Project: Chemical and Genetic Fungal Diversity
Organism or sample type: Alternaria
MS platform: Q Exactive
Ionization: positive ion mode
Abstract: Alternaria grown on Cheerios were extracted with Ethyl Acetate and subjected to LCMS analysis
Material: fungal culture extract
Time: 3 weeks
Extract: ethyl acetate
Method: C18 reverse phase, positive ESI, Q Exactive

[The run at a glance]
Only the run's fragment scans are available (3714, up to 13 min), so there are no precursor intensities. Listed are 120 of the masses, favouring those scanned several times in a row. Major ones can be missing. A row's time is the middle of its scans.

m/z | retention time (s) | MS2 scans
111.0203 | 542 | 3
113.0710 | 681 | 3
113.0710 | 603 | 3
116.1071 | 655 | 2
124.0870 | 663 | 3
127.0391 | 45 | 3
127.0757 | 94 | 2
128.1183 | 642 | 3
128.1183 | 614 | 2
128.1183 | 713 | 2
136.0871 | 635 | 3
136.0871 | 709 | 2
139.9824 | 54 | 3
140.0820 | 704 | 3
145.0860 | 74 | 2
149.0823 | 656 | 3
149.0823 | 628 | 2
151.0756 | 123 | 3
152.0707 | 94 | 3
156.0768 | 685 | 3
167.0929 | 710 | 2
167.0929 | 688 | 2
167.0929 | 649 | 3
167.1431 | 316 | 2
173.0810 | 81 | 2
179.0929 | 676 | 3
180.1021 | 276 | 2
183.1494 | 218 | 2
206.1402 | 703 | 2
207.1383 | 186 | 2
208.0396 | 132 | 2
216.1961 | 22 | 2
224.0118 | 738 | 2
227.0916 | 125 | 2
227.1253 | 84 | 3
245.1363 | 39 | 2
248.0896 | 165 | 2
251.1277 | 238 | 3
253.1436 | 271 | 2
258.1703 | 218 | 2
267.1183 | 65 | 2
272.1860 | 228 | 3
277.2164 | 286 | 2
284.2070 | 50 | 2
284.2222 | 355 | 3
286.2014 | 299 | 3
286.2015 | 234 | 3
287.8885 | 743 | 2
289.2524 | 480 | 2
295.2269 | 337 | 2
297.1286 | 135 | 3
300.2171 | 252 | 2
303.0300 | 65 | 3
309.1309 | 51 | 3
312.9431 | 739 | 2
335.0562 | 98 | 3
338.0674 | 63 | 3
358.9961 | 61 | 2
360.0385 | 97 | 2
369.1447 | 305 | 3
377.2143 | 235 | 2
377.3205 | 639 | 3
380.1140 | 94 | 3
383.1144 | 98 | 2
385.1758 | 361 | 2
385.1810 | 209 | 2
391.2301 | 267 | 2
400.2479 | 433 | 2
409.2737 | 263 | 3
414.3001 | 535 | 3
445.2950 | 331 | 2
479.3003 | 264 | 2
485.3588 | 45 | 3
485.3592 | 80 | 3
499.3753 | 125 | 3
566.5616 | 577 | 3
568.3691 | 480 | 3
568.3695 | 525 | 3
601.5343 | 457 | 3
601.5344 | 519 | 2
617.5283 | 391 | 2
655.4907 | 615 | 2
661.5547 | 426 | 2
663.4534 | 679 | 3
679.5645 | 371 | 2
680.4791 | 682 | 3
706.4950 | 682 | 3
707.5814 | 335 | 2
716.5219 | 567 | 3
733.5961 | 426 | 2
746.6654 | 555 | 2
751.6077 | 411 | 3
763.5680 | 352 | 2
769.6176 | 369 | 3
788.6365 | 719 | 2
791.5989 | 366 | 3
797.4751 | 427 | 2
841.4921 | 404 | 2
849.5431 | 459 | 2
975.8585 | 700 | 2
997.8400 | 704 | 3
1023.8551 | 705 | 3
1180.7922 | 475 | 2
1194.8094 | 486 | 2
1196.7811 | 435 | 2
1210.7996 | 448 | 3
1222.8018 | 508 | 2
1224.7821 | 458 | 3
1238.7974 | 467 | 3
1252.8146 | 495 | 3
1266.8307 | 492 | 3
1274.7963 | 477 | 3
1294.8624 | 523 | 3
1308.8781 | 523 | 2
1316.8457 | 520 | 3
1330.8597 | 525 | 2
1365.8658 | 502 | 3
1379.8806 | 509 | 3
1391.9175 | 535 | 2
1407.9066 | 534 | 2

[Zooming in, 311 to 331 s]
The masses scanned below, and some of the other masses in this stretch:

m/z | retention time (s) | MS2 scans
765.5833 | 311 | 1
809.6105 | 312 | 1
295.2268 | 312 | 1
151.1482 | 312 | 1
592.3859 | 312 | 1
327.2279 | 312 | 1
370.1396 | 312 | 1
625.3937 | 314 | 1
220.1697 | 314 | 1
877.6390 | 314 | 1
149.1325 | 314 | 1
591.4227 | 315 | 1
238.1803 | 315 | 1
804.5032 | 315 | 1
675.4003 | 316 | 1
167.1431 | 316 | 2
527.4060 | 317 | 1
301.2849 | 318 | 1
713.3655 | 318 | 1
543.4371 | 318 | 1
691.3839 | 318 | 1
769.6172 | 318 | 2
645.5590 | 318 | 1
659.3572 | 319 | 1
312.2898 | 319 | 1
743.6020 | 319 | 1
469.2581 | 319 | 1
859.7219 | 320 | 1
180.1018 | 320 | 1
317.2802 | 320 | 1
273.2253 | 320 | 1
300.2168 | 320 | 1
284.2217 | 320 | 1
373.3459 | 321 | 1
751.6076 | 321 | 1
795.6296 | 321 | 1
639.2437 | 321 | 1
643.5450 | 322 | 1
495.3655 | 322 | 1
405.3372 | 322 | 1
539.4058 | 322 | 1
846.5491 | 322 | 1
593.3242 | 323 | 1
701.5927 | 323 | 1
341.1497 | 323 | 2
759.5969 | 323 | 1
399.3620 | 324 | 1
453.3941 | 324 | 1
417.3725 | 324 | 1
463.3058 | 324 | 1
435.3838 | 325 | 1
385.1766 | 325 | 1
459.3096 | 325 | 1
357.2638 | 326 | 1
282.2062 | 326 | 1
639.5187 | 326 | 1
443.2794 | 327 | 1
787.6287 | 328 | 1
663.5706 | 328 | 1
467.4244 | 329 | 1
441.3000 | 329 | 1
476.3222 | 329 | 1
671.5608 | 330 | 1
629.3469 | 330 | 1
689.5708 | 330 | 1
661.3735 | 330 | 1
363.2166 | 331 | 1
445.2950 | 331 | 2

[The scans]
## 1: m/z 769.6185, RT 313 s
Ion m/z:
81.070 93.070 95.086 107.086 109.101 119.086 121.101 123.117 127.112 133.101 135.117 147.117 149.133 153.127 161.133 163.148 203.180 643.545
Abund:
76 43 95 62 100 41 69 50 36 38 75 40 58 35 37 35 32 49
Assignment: Low-mass fragments fit 163.148 C12H19+, 161.133 C12H17+, 153.127 C10H17O+, 149.133 C11H17+, 127.112 C8H15O+, 119.086 C9H11+, 109.101 C8H13+, 107.086 C8H11+, 95.086 C7H11+, 93.070 C7H9+, 81.070 C6H9+.

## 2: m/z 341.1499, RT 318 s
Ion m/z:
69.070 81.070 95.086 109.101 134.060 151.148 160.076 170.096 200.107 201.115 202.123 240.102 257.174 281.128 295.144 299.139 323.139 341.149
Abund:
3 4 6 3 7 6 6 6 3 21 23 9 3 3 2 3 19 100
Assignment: The ion is C19H21N2O4+.
Fragment ions:
  69.070: C5H9+
  81.070: C6H9+
  95.086: C7H11+
  109.101: C8H13+
  134.060: C8H8NO+
  160.076: C10H10NO+ loss of C9H11NO3
  170.096: C12H12N+ loss of C7H9NO4
  200.107: C13H14NO+ loss of C6H7NO3
  201.115: C13H15NO+•
  202.123: C13H16NO+ loss of C6H5NO3
  240.102: C15H14NO2+ loss of C4H7NO2
  281.128: C17H17N2O2+ loss of C2H4O2
  295.144: C18H19N2O2+ loss of CH2O2
  299.139: C17H19N2O3+ loss of C2H2O
  323.139: C19H19N2O3+ loss of H2O
  341.149: C19H21N2O4+ (precursor)

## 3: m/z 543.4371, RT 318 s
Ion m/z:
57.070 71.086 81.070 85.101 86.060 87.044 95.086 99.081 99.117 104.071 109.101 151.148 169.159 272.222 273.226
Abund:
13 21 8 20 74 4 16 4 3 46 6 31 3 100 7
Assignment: The ion is C30H59N2O6+. Class: Carboxylic acids and derivatives.
Fragment ions:
  57.070: C4H9+
  71.086: C5H11+
  81.070: C6H9+
  85.101: C6H13+
  86.060: C4H8NO+
  87.044: C4H7O2+
  95.086: C7H11+
  99.081: C6H11O+
  104.071: C4H10NO2+
  109.101: C8H13+
  151.148: C11H19+
  272.222: C15H30NO3+

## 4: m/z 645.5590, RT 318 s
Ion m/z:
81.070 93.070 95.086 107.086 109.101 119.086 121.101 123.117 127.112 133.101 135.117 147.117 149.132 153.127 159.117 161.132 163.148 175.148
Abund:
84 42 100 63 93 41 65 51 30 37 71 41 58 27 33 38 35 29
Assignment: Tentative formulas, best first: C45H73O2+ 0.86. Assuming C45H73O2+: fragment formulas: 175.148 C13H19+, 163.148 C12H19+, 161.132 C12H17+, 159.117 C12H15+, 153.127 C10H17O+, 149.132 C11H17+, 127.112 C8H15O+, 119.086 C9H11+, 109.101 C8H13+, 107.086 C8H11+, 95.086 C7H11+, 93.070 C7H9+, 81.070 C6H9+.

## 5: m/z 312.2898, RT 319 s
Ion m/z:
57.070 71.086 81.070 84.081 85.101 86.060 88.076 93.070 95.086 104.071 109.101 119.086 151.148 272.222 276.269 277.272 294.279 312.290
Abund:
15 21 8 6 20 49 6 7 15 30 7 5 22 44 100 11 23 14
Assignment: C19H38NO2+; most likely C19H37NO2 as [M+H]+. No structure assigned.
Fragment ions:
  57.070: C4H9+
  71.086: C5H11+
  81.070: C6H9+
  84.081: C5H10N+
  85.101: C6H13+
  86.060: C4H8NO+
  88.076: C4H10NO+
  93.070: C7H9+
  95.086: C7H11+
  104.071: C4H10NO2+
  109.101: C8H13+
  119.086: C9H11+
  151.148: C11H19+ loss of C8H19NO2
  276.269: C19H34N+ loss of 2 H2O
  294.279: C19H36NO+ loss of H2O
  312.290: C19H38NO2+ (precursor)

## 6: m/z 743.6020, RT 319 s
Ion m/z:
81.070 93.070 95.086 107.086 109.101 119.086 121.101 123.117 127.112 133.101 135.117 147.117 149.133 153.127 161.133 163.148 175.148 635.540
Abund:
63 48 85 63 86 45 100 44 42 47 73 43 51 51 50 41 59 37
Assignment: Tentative formulas, best first: C43H83O9+ 0.59. If right, neutral C43H82O9, [M+H]+. Assuming C43H83O9+: assigned product ions: 175.148 C13H19+, 163.148 C12H19+, 161.133 C12H17+, 153.127 C10H17O+, 149.133 C11H17+, 127.112 C8H15O+, 119.086 C9H11+, 109.101 C8H13+, 107.086 C8H11+, 95.086 C7H11+, 93.070 C7H9+, 81.070 C6H9+.

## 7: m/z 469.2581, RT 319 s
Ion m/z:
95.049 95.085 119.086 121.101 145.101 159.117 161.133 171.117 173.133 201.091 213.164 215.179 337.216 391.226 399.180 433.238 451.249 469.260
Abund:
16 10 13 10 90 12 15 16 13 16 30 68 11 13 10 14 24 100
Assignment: Ion formula probably C28H37O6+.
Fragment ions:
  95.049: C6H7O+
  95.085: C7H11+
  119.086: C9H11+
  145.101: C11H13+
  159.117: C12H15+
  161.133: C12H17+
  171.117: C13H15+
  173.133: C13H17+
  201.091: C13H13O2+
  213.164: C16H21+
  215.179: C16H23+
  337.216: C23H29O2+ loss of C5H8O4
  391.226: C26H31O3+ loss of C2H6O3
  399.180: C23H27O6+ loss of C5H10
  433.238: C28H33O4+ loss of 2 H2O
  451.249: C28H35O5+ loss of H2O
  469.260: C28H37O6+ (precursor)

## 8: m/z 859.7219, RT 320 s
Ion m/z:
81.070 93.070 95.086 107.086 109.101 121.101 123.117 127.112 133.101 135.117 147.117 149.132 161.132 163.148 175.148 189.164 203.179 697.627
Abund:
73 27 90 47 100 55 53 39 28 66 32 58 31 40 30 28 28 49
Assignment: Low-mass fragments fit 163.148 C12H19+, 161.132 C12H17+, 149.132 C11H17+, 127.112 C8H15O+, 109.101 C8H13+, 107.086 C8H11+, 95.086 C7H11+, 93.070 C7H9+, 81.070 C6H9+.

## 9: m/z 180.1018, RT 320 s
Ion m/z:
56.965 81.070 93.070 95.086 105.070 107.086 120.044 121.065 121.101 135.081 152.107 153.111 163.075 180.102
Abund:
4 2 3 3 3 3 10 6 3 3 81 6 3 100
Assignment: C10H14NO2+; most likely C10H13NO2 as [M+H]+. No structure assigned.
Fragment ions:
  120.044: C7H6NO+ loss of C3H8O
  121.065: C8H9O+ loss of C2H5NO
  152.107: C9H14NO+ loss of CO
  180.102: C10H14NO2+ (precursor)
Possible structures for C10H13NO2 [M+H]+ (probability):
  0.48 fusaric acid, CCCCc1ccc(C(=O)O)nc1
  0.52 something else

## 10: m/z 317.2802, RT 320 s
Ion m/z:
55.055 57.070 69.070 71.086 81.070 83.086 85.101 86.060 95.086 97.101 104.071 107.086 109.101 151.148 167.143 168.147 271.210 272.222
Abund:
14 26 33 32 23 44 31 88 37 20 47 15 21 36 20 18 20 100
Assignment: C17H37N2O3+; most likely C17H33NO3 as [M+NH4]+. No structure assigned.
Fragment ions:
  55.055: C4H7+
  57.070: C4H9+
  69.070: C5H9+
  71.086: C5H11+
  81.070: C6H9+
  83.086: C6H11+
  85.101: C6H13+
  86.060: C4H8NO+
  95.086: C7H11+
  97.101: C7H13+
  104.071: C4H10NO2+
  107.086: C8H11+
  109.101: C8H13+
  151.148: C11H19+
  167.143: C11H19O+
  272.222: C15H30NO3+ loss of C2H7N

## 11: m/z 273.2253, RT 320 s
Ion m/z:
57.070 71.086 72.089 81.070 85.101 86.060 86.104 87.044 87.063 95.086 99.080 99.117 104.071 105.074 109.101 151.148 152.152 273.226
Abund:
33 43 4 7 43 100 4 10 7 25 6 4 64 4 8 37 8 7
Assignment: Ion formula probably C15H30NO3+. The selected precursor is its M+1 isotope peak.

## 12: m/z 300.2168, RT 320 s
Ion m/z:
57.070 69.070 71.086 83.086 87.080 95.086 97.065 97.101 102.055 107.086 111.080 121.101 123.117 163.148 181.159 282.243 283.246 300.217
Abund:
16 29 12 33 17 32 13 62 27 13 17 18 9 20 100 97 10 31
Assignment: The ion is C16H30NO4+.
Fragment ions:
  57.070: C4H9+
  69.070: C5H9+
  71.086: C5H11+
  83.086: C6H11+
  87.080: C5H11O+
  95.086: C7H11+
  97.065: C6H9O+
  97.101: C7H13+
  102.055: C4H8NO2+ loss of C12H22O2
  107.086: C8H11+ loss of C8H19NO4
  111.080: C7H11O+ loss of C9H19NO3
  163.148: C12H19+ loss of C4H11NO4
  181.159: C12H21O+ loss of C4H9NO3
  300.217: C16H30NO4+ (precursor)

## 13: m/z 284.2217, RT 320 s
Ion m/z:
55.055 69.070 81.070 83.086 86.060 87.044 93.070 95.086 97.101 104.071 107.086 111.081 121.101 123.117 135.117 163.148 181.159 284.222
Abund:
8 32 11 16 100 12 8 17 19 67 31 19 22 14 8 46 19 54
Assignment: The ion is C16H30NO3+. Class: Carboxylic acids and derivatives.
Fragment ions:
  55.055: C4H7+
  69.070: C5H9+
  81.070: C6H9+
  83.086: C6H11+
  86.060: C4H8NO+ loss of C12H22O2
  87.044: C4H7O2+ loss of C12H23NO
  93.070: C7H9+ loss of C9H21NO3
  95.086: C7H11+ loss of C9H19NO3
  97.101: C7H13+ loss of C9H17NO3
  104.071: C4H10NO2+ loss of C12H20O
  107.086: C8H11+ loss of C8H19NO3
  111.081: C7H11O+ loss of C9H19NO2
  163.148: C12H19+ loss of C4H11NO3
  181.159: C12H21O+ loss of C4H9NO2
  284.222: C16H30NO3+ (precursor)

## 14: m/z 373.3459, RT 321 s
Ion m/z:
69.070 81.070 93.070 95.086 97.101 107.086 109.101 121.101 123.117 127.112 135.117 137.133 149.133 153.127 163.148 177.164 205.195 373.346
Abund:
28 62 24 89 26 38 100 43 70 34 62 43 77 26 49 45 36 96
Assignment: Level 3: related to the [M+H-H2O]+ ion of 24(S)-hydroxycholesterol, CC(C)C(O)CCC(C)C1CCC2C3CC=C4CC(O)CCC4(C)C3CCC12C, with -C (-12.0000 Da). That gives C26H45O+. The formula is firmer than the structure.
Fragment ions:
  69.070: C5H9+
  81.070: C6H9+
  93.070: C7H9+
  95.086: C7H11+
  97.101: C7H13+
  107.086: C8H11+
  109.101: C8H13+
  127.112: C8H15O+
  137.133: C10H17+
  149.133: C11H17+
  163.148: C12H19+
  177.164: C13H21+ loss of C13H24O
  205.195: C15H25+ loss of C11H20O
  373.346: C26H45O+ (precursor)

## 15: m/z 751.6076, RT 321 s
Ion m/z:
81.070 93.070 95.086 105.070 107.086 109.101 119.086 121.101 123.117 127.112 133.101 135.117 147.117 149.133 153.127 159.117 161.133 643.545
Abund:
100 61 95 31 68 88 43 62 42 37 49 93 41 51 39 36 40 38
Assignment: Tentative formulas, best first: C45H83O8+ 0.86. If right, neutral C45H82O8, [M+H]+. Assuming C45H83O8+: fragments: 161.133 C12H17+, 159.117 C12H15+, 153.127 C10H17O+, 149.133 C11H17+, 127.112 C8H15O+, 119.086 C9H11+, 109.101 C8H13+, 107.086 C8H11+, 105.070 C8H9+, 95.086 C7H11+, 93.070 C7H9+, 81.070 C6H9+.

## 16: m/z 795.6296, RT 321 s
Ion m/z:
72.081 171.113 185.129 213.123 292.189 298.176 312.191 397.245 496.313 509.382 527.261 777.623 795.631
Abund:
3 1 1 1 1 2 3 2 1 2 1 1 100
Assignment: Low-mass fragments fit 171.113 C8H15N2O2+, 72.081 C4H10N+.

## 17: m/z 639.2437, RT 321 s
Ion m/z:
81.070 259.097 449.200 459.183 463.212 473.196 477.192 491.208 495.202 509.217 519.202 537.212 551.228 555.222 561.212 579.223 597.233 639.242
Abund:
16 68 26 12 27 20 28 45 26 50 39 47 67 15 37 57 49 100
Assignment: [M+H]+ of C34H38O12; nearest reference CC(=O)OC1(C)C(=O)C2=COC3(C=C2C(=C2C(=O)C(C)(OC(C)=O)C(=O)C4=COC5(CCCC(C)O5)CC42)C1=O)CCCC(C)O3, or a close isomer.
Fragment ions:
  81.070: C6H9+
  259.097: C15H15O4+
  463.212: C28H31O6+ loss of C6H8O6
  473.196: C29H29O6+ loss of C5H10O6
  477.192: C28H29O7+ loss of C6H10O5
  491.208: C29H31O7+ loss of C5H8O5
  495.202: C28H31O8+ loss of C6H8O4
  509.217: C29H33O8+ loss of C5H6O4
  519.202: C30H31O8+ loss of C4H8O4
  537.212: C30H33O9+ loss of C4H6O3
  551.228: C31H35O9+ loss of C3H4O3
  555.222: C30H35O10+ loss of C4H4O2
  561.212: C32H33O9+ loss of C2H6O3
  579.223: C32H35O10+ loss of C2H4O2
  597.233: C32H37O11+ loss of C2H2O
  639.242: C34H39O12+ (precursor)

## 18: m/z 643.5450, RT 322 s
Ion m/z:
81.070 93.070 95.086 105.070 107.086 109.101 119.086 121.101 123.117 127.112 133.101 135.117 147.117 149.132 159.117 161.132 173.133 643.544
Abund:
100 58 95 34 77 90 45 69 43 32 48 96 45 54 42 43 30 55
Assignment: Level 4: C45H71O2+.
Fragment ions:
  81.070: C6H9+
  93.070: C7H9+
  95.086: C7H11+
  105.070: C8H9+
  107.086: C8H11+
  109.101: C8H13+
  119.086: C9H11+
  127.112: C8H15O+
  149.132: C11H17+
  159.117: C12H15+
  161.132: C12H17+
  173.133: C13H17+
  643.544: C45H71O2+ (precursor)

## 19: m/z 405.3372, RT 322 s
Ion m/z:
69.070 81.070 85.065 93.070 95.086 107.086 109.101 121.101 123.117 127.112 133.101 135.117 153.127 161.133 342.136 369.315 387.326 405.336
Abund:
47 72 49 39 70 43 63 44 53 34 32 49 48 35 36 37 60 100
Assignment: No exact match. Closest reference: Panaxatriol, CC1(C)CCCC(C)(C2CCC3(C)C2C(O)CC2C4(C)CCC(O)C(C)(C)C4C(O)CC23C)O1 ([M+H-H2O]+ 459.3833), shifted by -54.0470 (-C4H6). Ion formula C26H45O3+. The scaffold is a hypothesis.
Fragment ions:
  69.070: C5H9+
  81.070: C6H9+
  93.070: C7H9+
  95.086: C7H11+
  107.086: C8H11+
  109.101: C8H13+
  127.112: C8H15O+
  153.127: C10H17O+
  161.133: C12H17+
  369.315: C26H41O+ loss of 2 H2O
  387.326: C26H43O2+ loss of H2O
  405.336: C26H45O3+ (precursor)

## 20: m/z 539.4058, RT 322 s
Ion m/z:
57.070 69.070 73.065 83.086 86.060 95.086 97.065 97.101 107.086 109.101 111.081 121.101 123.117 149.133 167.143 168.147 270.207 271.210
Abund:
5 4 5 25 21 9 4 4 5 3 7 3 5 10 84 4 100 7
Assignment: The ion is C30H55N2O6+.
Fragment ions:
  57.070: C4H9+
  73.065: C4H9O+
  83.086: C6H11+
  86.060: C4H8NO+
  95.086: C7H11+
  97.065: C6H9O+
  97.101: C7H13+
  107.086: C8H11+
  111.081: C7H11O+
  149.133: C11H17+
  167.143: C11H19O+
  270.207: C15H28NO3+

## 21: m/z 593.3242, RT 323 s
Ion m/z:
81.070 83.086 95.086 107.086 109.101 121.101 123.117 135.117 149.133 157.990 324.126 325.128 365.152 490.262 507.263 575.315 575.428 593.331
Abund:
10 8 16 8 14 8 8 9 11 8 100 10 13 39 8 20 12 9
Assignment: Mass differences fit H2O to 575.315. Low-mass fragments fit 149.133 C11H17+, 109.101 C8H13+, 107.086 C8H11+, 95.086 C7H11+, 83.086 C6H11+, 81.070 C6H9+.

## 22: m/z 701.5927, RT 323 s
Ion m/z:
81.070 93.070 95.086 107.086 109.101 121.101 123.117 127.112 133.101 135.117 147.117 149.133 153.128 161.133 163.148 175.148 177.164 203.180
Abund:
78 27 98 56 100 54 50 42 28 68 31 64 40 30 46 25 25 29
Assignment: Tentative formulas, best first: C41H81O8+ 0.89. If right, neutral C41H80O8, [M+H]+. Assuming C41H81O8+: fragment formulas: 203.180 C15H23+, 177.164 C13H21+, 175.148 C13H19+, 163.148 C12H19+, 161.133 C12H17+, 153.128 C10H17O+, 149.133 C11H17+, 127.112 C8H15O+, 109.101 C8H13+, 107.086 C8H11+, 95.086 C7H11+, 93.070 C7H9+, 81.070 C6H9+.

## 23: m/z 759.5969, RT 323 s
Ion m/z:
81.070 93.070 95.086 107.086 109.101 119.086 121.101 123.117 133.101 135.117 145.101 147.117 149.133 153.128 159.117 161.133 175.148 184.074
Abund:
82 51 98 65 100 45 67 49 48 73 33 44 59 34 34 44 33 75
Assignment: Tentative formulas, best first: C43H83O10+ 0.56. If right, neutral C43H82O10, [M+H]+. Assuming C43H83O10+: fragment formulas: 175.148 C13H19+, 161.133 C12H17+, 159.117 C12H15+, 153.128 C10H17O+, 149.133 C11H17+, 145.101 C11H13+, 119.086 C9H11+, 109.101 C8H13+, 107.086 C8H11+, 95.086 C7H11+, 93.070 C7H9+, 81.070 C6H9+.

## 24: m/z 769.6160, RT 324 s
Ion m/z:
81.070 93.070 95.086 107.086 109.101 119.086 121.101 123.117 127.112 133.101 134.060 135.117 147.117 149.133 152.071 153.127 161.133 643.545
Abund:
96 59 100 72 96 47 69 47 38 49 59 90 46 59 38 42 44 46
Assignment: Low-mass fragments fit 161.133 C12H17+, 153.127 C10H17O+, 152.071 C8H10NO2+, 149.133 C11H17+, 127.112 C8H15O+, 119.086 C9H11+, 109.101 C8H13+, 107.086 C8H11+, 95.086 C7H11+, 93.070 C7H9+, 81.070 C6H9+.

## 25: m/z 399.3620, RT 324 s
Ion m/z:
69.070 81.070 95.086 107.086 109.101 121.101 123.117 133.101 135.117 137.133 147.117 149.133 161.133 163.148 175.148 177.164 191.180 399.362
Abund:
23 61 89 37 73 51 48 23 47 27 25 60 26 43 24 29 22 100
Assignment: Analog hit: 24(S)-hydroxycholesterol | CC(C)C(O)CCC(C)C1CCC2C3CC=C4CC(O)CCC4(C)C3CCC12C | [M+H-H2O]+ | delta +14.0157 | +CH2. That gives C28H47O+. Reads as one more CH2 (methylated form or homolog).
Fragment ions:
  69.070: C5H9+
  81.070: C6H9+
  95.086: C7H11+
  107.086: C8H11+
  109.101: C8H13+
  137.133: C10H17+
  149.133: C11H17+
  161.133: C12H17+
  163.148: C12H19+
  175.148: C13H19+
  177.164: C13H21+
  191.180: C14H23+
  399.362: C28H47O+ (precursor)

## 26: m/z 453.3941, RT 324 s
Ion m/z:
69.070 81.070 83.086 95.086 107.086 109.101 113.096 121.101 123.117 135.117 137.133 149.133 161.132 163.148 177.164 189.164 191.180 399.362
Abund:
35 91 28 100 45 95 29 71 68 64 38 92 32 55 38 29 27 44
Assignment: C28H53O4+; most likely C28H52O4 as [M+H]+. No structure assigned. Class: Prenol lipids.
Fragment ions:
  69.070: C5H9+
  81.070: C6H9+
  83.086: C6H11+
  95.086: C7H11+
  107.086: C8H11+
  109.101: C8H13+
  113.096: C7H13O+
  137.133: C10H17+
  149.133: C11H17+
  161.132: C12H17+
  163.148: C12H19+
  177.164: C13H21+
  189.164: C14H21+
  191.180: C14H23+
  399.362: C28H47O+ loss of 3 H2O

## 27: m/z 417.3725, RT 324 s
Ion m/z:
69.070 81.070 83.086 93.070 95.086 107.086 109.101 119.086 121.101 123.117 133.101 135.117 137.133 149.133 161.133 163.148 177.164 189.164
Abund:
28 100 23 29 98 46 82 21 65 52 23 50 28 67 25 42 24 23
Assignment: Elutes with scan 26, and the two masses fit one molecule, C28H52O4, as [M+H]+ there and [M+H-2H2O]+ here. The ion is then C28H49O2+.
Fragment ions:
  69.070: C5H9+
  81.070: C6H9+
  83.086: C6H11+
  93.070: C7H9+
  95.086: C7H11+
  107.086: C8H11+
  109.101: C8H13+
  119.086: C9H11+
  137.133: C10H17+
  149.133: C11H17+
  161.133: C12H17+
  163.148: C12H19+
  177.164: C13H21+
  189.164: C14H21+

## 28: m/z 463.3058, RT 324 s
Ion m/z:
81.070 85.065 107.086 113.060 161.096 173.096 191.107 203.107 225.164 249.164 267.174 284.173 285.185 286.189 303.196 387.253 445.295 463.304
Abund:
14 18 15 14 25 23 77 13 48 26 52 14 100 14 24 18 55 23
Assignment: C27H43O6+; most likely C27H42O6 as [M+H]+. No structure assigned. Class: Steroids and steroid derivatives.
Fragment ions:
  81.070: C6H9+
  85.065: C5H9O+
  107.086: C8H11+
  113.060: C6H9O2+
  161.096: C11H13O+
  173.096: C12H13O+
  191.107: C12H15O2+
  203.107: C13H15O2+
  225.164: C17H21+
  249.164: C19H21+
  285.185: C19H25O2+ loss of C8H18O4
  303.196: C19H27O3+ loss of C8H16O3
  387.253: C24H35O4+ loss of C3H8O2
  445.295: C27H41O5+ loss of H2O
  463.304: C27H43O6+ (precursor)

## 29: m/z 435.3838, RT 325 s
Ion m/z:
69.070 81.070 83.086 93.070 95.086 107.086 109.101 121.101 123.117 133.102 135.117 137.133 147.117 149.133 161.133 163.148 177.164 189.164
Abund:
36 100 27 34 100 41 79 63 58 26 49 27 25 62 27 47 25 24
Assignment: Comes out with scan 26, and together they fit one molecule, C28H52O4, as [M+H]+ there and [M+H-H2O]+ here. The ion is then C28H51O3+.
Fragment ions:
  69.070: C5H9+
  81.070: C6H9+
  83.086: C6H11+
  93.070: C7H9+
  95.086: C7H11+
  107.086: C8H11+
  109.101: C8H13+
  137.133: C10H17+
  149.133: C11H17+
  161.133: C12H17+
  163.148: C12H19+
  177.164: C13H21+
  189.164: C14H21+

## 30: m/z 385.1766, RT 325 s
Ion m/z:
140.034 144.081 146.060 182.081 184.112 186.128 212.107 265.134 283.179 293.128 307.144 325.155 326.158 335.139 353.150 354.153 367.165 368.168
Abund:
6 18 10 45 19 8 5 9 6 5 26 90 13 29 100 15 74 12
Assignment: C21H25N2O5+; most likely C21H24N2O5 as [M+H]+. No structure assigned.
Fragment ions:
  140.034: C6H6NO3+
  144.081: C10H10N+
  146.060: C9H8NO+
  182.081: C9H12NO3+
  184.112: C13H14N+
  186.128: C13H16N+ loss of C8H9NO5
  212.107: C14H14NO+ loss of C7H11NO4
  265.134: C17H17N2O+ loss of C4H8O4
  293.128: C18H17N2O2+ loss of C3H8O3
  307.144: C19H19N2O2+ loss of C2H6O3
  325.155: C19H21N2O3+ loss of C2H4O2
  335.139: C20H19N2O3+
  353.150: C20H21N2O4+ loss of CH4O
  367.165: C21H23N2O4+ loss of H2O

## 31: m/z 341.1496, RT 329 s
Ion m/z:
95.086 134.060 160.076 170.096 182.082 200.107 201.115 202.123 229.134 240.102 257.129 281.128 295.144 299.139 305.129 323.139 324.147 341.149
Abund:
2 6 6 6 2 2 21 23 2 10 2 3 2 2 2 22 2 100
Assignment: The ion is C19H21N2O4+.
Fragment ions:
  95.086: C7H11+
  134.060: C8H8NO+
  160.076: C10H10NO+ loss of C9H11NO3
  170.096: C12H12N+ loss of C7H9NO4
  182.082: C9H12NO3+ loss of C10H9NO
  200.107: C13H14NO+ loss of C6H7NO3
  201.115: C13H15NO+•
  202.123: C13H16NO+ loss of C6H5NO3
  229.134: C14H17N2O+ loss of C5H4O3
  240.102: C15H14NO2+ loss of C4H7NO2
  257.129: C15H17N2O2+ loss of C4H4O2
  281.128: C17H17N2O2+ loss of C2H4O2
  295.144: C18H19N2O2+ loss of CH2O2
  299.139: C17H19N2O3+ loss of C2H2O
  305.129: C19H17N2O2+ loss of 2 H2O
  323.139: C19H19N2O3+ loss of H2O
  341.149: C19H21N2O4+ (precursor)

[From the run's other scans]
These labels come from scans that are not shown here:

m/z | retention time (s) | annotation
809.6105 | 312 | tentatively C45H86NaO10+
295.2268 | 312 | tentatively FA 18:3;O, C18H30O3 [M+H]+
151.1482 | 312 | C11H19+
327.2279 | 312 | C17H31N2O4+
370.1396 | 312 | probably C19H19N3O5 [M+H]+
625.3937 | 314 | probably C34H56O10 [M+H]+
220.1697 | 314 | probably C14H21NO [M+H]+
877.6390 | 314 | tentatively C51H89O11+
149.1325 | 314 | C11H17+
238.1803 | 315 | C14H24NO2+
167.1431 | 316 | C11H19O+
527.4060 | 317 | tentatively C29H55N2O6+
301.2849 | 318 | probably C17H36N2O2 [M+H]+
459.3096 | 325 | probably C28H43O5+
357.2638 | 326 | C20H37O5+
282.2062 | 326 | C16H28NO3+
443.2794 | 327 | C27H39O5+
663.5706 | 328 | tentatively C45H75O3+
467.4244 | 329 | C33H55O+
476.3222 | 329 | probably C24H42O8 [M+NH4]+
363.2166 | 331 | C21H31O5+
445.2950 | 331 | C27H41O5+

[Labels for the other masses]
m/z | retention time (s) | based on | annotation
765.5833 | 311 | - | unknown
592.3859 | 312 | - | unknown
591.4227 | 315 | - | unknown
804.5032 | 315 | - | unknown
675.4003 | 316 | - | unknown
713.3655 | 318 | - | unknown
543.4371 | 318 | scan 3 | C30H59N2O6+
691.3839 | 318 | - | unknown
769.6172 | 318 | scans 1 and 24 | unknown
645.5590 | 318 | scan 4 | unknown
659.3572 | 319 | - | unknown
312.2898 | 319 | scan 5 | probably C19H37NO2 [M+H]+
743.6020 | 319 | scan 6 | unknown
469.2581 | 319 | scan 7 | tentatively C28H37O6+
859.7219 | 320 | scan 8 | unknown
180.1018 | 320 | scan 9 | probably C10H13NO2 [M+H]+
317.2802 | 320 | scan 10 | probably C17H33NO3 [M+NH4]+
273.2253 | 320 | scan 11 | perhaps an isotope peak of C15H30NO3+
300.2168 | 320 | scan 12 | C16H30NO4+
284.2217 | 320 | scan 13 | C16H30NO3+
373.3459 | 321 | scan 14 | C26H45O+
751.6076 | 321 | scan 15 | unknown
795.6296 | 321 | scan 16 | unknown
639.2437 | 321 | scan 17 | tentatively CC(=O)OC1(C)C(=O)C2=COC3(C=C2C(=C2C(=O)C(C)(OC(C)=O)C(=O)C4=COC5(CCCC(C)O5)CC42)C1=O)CCCC(C)O3 or an isomer, C34H38O12 [M+H]+
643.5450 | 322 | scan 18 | C45H71O2+
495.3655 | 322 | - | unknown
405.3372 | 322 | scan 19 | C26H45O3+
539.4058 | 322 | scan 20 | C30H55N2O6+
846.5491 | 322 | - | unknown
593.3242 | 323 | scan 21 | unknown
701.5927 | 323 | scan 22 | unknown
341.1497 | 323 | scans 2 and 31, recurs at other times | C19H21N2O4+ (perhaps background, or a peak's tail)
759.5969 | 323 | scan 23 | unknown
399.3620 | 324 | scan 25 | C28H47O+
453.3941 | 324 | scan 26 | probably C28H52O4 [M+H]+
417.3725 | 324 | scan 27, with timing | probably [M+H-2H2O]+ of the molecule that gives 453.3941 (C28H52O4)
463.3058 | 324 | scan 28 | probably C27H42O6 [M+H]+
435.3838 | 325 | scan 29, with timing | probably [M+H-H2O]+ of the molecule that gives 453.3941 (C28H52O4)
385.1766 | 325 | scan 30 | probably C21H24N2O5 [M+H]+
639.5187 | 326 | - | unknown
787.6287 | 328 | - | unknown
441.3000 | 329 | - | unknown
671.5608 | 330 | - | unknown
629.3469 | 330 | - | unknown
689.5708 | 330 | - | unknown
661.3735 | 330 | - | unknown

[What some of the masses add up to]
- At 324 s, 3 masses probably come from one molecule, C28H52O4: 453.3941 [M+H]+, 435.3838 [M+H-H2O]+ and 417.3725 [M+H-2H2O]+.